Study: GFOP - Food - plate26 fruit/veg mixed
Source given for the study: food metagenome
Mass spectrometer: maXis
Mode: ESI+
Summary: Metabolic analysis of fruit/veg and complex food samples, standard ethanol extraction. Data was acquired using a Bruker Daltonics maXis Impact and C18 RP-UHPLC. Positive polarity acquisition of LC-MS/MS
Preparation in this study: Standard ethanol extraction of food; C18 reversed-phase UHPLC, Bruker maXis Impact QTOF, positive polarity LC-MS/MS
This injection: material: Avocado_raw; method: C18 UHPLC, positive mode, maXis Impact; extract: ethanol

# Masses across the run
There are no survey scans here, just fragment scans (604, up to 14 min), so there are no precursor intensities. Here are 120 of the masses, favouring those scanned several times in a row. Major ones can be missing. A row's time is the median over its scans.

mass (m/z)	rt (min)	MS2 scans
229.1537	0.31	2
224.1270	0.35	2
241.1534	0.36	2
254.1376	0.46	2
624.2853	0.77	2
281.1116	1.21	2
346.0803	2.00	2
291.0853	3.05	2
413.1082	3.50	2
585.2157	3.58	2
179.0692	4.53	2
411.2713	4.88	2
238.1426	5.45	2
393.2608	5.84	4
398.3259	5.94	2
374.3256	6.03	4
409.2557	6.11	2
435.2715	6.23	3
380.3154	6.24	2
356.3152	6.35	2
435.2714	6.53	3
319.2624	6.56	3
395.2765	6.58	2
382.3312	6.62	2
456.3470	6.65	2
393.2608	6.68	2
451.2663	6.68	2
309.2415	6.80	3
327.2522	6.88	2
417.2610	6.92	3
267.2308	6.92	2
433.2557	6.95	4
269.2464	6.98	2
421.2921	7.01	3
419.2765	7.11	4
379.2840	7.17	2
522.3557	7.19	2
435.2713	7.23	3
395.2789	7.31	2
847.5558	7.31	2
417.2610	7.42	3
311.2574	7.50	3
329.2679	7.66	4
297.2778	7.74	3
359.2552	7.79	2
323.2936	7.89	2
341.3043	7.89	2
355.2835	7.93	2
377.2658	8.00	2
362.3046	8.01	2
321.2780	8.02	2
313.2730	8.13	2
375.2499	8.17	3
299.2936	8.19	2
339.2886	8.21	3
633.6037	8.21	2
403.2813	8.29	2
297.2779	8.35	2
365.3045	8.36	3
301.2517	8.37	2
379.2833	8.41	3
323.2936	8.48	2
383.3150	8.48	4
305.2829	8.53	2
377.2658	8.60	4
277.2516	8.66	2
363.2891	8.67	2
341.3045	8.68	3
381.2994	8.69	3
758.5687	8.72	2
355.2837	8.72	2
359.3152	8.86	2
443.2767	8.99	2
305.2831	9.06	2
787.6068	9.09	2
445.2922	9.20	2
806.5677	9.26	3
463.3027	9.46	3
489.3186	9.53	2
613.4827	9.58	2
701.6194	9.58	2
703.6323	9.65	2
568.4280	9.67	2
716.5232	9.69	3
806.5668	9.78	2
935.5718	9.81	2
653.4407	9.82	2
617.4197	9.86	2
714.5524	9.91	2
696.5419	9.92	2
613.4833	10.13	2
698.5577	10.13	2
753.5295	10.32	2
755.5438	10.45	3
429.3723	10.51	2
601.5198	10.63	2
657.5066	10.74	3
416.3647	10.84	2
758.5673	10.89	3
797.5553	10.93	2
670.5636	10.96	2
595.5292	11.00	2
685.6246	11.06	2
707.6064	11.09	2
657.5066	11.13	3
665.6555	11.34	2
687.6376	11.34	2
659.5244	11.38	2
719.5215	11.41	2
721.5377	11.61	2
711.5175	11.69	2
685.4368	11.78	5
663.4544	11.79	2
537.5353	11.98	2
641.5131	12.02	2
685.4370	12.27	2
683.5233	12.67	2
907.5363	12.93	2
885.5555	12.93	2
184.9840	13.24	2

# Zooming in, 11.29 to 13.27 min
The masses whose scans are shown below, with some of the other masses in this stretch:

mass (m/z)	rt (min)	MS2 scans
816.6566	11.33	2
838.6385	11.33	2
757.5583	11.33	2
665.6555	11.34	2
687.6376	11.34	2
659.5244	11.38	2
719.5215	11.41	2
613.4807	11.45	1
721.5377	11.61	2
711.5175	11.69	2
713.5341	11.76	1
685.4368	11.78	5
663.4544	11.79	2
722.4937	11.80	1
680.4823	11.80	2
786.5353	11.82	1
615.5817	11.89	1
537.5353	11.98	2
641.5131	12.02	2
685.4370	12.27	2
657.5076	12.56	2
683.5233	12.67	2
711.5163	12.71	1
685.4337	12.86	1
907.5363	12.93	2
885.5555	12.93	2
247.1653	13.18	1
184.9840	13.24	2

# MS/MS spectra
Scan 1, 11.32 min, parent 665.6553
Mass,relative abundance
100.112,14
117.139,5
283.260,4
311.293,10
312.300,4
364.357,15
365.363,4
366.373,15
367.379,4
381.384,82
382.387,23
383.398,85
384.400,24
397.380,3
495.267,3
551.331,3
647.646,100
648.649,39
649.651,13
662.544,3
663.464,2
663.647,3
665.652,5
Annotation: Likely formula C42H84N2O3 ([M+H]+, ion C42H85N2O3+). (p = 0.99). Class: Fatty Acyls.
Possible structures for C42H84N2O3 [M+H]+ (probability): 0.19 CCCCCCCCCCCCCCCCCC(=O)NCCCCCCNC(=O)CCCCCCCCCCC(O)CCCCCC (in silico); 0.81 not listed
Peak assignments: 665.652 C42H85N2O3+ (precursor); 647.646 C42H83N2O2+ loss of H2O; 383.398 C24H51N2O+; 381.384 C24H49N2O+; 366.373 C24H48NO+; 364.357 C24H46NO+; 311.293 C20H39O2+; 117.139 C6H17N2+; 100.112 C6H14N+

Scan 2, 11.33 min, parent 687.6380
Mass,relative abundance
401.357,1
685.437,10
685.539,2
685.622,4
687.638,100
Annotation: Elutes with scan 1, and together they fit one molecule, C42H84N2O3, as [M+H]+ there and [M+Na]+ here. That would make the ion C42H84N2NaO3+.

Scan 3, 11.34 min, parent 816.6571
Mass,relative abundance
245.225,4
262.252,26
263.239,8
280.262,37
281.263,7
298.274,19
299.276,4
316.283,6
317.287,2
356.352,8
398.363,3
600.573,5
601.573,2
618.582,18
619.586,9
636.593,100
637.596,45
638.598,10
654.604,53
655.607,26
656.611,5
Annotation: Best ion formula, uncertain: C46H90NO10+. This scan alone may not settle the call. (p = 0.67).
Peak assignments: 654.604 C40H80NO5+ loss of C6H10O5; 636.593 C40H78NO4+ loss of C6H12O6; 618.582 C40H76NO3+ loss of C6H14O7; 356.352 C22H46NO2+; 316.283 C18H38NO3+; 298.274 C18H36NO2+; 280.262 C18H34NO+; 262.252 C18H32N+; 245.225 C18H29+

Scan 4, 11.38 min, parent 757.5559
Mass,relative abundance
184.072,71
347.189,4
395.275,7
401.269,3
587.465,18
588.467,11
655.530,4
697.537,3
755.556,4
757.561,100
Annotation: Tentative formulas, best first: C46H77O8+ 0.13. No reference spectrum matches.

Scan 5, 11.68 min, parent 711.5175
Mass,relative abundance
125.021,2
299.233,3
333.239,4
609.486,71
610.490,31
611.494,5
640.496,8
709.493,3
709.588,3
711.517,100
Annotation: Tentative formulas, best first: C37H76O10P+ 0.10. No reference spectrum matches.

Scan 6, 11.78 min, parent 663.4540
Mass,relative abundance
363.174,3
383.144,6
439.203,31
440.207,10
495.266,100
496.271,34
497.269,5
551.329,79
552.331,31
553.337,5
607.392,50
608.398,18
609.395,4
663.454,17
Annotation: [M+H]+, C42H63O4P, CC(C)(C)c1ccc(OP(=O)(Oc2ccc(C(C)(C)C)cc2C(C)(C)C)Oc2ccc(C(C)(C)C)cc2C(C)(C)C)c(C(C)(C)C)c1, Tris(2,4-di-tert-butylphenyl)phosphate [level 2].
Peak assignments: 663.454 C42H64O4P+ (precursor); 495.266 C30H40O4P+ loss of C12H24; 439.203 C26H32O4P+

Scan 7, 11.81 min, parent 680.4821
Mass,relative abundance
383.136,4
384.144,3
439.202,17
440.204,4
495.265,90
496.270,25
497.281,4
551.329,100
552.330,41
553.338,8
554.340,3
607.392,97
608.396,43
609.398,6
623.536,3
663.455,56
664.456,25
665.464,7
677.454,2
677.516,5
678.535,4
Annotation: Comes out with scan 6, and the two masses fit one molecule, C42H63O4P, as [M+H]+ there and [M+NH4]+ here. [M+NH4]+ of C42H63O4P, probably Tris(2,4-di-tert-butylphenyl)phosphate, CC(C)(C)c1ccc(OP(=O)(Oc2ccc(C(C)(C)C)cc2C(C)(C)C)Oc2ccc(C(C)(C)C)cc2C(C)(C)C)c(C(C)(C)C)c1. (p = 0.80). Class: Organic phosphoric acids and derivatives.
Possible structures for C42H63O4P [M+NH4]+ (probability): 0.80 Tris(2,4-di-tert-butylphenyl)phosphate, CC(C)(C)c1ccc(OP(=O)(Oc2ccc(C(C)(C)C)cc2C(C)(C)C)Oc2ccc(C(C)(C)C)cc2C(C)(C)C)c(C(C)(C)C)c1; 0.20 not listed
Peak assignments: 607.392 C38H56O4P+ loss of C4H11N; 553.338 C34H50O4P+ loss of C8H17N; 551.329 C34H48O4P+ loss of C8H19N; 497.281 C30H42O4P+ loss of C12H25N; 495.265 C30H40O4P+ loss of C12H27N; 439.202 C26H32O4P+

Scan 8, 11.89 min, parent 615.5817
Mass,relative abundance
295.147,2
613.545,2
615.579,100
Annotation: Best ion formula, uncertain: C38H76N2NaO2+. This ion alone may not settle the call.

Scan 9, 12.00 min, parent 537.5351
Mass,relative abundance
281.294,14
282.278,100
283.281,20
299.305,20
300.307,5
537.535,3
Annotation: [M+H]+ of C34H68N2O2; a weak lead is N-[2-(hexadecanoylamino)ethyl]hexadecanamide, CCCCCCCCCCCCCCCC(=O)NCCNC(=O)CCCCCCCCCCCCCCC or something close to it. (p = 0.68). Class: Fatty Acyls.
Peak assignments: 537.535 C34H69N2O2+ (precursor); 299.305 C18H39N2O+; 282.278 C18H36NO+; 281.294 C18H37N2+

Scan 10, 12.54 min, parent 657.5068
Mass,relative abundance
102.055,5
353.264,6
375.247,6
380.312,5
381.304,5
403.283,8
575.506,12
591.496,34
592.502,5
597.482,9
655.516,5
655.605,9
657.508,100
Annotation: Neutral losses: C2H4O2 to 597.482. Low-mass fragments fit 102.055 C4H8NO2+. No confident formula. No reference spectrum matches.

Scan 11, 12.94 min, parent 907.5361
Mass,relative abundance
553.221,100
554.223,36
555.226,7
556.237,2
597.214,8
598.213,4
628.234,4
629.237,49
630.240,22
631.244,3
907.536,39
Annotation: Best ion formula, uncertain: C55H72N4NaO6+. (p = 0.51).
Possible structures for C55H72N4O6 [M+Na]+ (probability): 0.13 Pheophytin-b, C=Cc1c(C)c2cc3nc(c4c5[nH]c(cc6nc(cc1[nH]2)C(C=O)=C6CC)c(C)c5C(=O)C4C(=O)OC)C(CCC(=O)OCC=C(C)CCCC(C)CCCC(C)CCCC(C)C)C3C; 0.87 not listed

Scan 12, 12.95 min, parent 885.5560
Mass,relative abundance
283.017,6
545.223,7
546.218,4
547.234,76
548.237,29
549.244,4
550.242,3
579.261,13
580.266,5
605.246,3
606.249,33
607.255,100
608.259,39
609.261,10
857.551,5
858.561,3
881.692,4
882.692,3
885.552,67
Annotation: Likely formula C55H72N4O6 ([M+H]+, ion C55H73N4O6+). (p = 0.90).
Peak assignments: 885.552 C55H73N4O6+ (precursor); 857.551 C54H73N4O5+ loss of CO; 607.255 C35H35N4O6+; 579.261 C36H37NO6+•; 547.234 C33H31N4O4+

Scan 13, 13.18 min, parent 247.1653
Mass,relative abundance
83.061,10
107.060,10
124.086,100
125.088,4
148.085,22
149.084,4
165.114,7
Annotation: Best ion formula, uncertain: C12H19N6+. (p = 0.74).
Peak assignments: 165.114 C8H13N4+ loss of C4H6N2; 148.085 C8H10N3+ loss of C4H9N3; 124.086 C6H10N3+ loss of C6H9N3; 107.060 C6H7N2+ loss of C6H12N4; 83.061 C4H7N2+ loss of C8H12N4

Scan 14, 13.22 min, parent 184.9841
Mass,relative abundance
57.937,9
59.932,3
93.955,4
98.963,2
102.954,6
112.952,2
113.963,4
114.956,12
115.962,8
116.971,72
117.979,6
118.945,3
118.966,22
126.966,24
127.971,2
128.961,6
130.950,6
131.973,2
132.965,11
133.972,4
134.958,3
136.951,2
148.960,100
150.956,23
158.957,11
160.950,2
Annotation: Likely inorganic or metal-containing ion. (p = 0.80)

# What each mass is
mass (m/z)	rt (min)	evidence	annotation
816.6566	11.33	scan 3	tentatively C46H90NO10+
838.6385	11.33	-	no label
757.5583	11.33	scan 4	no label
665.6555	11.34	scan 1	probably C42H84N2O3 [M+H]+
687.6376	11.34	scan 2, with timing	probably [M+Na]+ of the molecule that gives 665.6555 (C42H84N2O3)
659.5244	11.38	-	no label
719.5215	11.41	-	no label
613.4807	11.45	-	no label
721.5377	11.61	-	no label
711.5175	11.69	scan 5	no label
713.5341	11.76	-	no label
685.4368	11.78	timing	probably [M+Na]+ of the molecule that gives 663.4544 (putatively Tris(2,4-di-tert-butylphenyl)phosphate), usually a lab contaminant
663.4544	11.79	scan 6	putatively Tris(2,4-di-tert-butylphenyl)phosphate, C42H63O4P [M+H]+, usually a lab contaminant
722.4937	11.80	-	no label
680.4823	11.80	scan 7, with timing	probably [M+NH4]+ of the molecule that gives 663.4544 (putatively Tris(2,4-di-tert-butylphenyl)phosphate), usually a lab contaminant
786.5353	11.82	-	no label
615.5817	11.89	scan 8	tentatively C38H76N2NaO2+
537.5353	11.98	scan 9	tentatively N-[2-(hexadecanoylamino)ethyl]hexadecanamide or an isomer, C34H68N2O2 [M+H]+, usually a lab contaminant
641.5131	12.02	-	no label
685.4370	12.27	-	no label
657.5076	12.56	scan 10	no label
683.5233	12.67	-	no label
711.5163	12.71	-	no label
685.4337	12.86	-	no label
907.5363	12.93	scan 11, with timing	probably [M+Na]+ of the molecule that gives 885.5555 (C55H72N4O6)
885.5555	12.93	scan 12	probably C55H72N4O6 [M+H]+
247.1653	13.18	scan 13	tentatively C12H19N6+
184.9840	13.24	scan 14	probably an inorganic or metal-containing ion

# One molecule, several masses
- At 11.34 min, 2 masses probably come from one molecule, C42H84N2O3: 665.6555 [M+H]+ and 687.6376 [M+Na]+.
- At 11.79 min, 3 masses probably come from one molecule, putatively Tris(2,4-di-tert-butylphenyl)phosphate (C42H63O4P), usually a lab contaminant: 663.4544 [M+H]+, 685.4368 [M+Na]+ and 680.4823 [M+NH4]+.
- At 12.93 min, 2 masses probably come from one molecule, C55H72N4O6: 885.5555 [M+H]+ and 907.5363 [M+Na]+.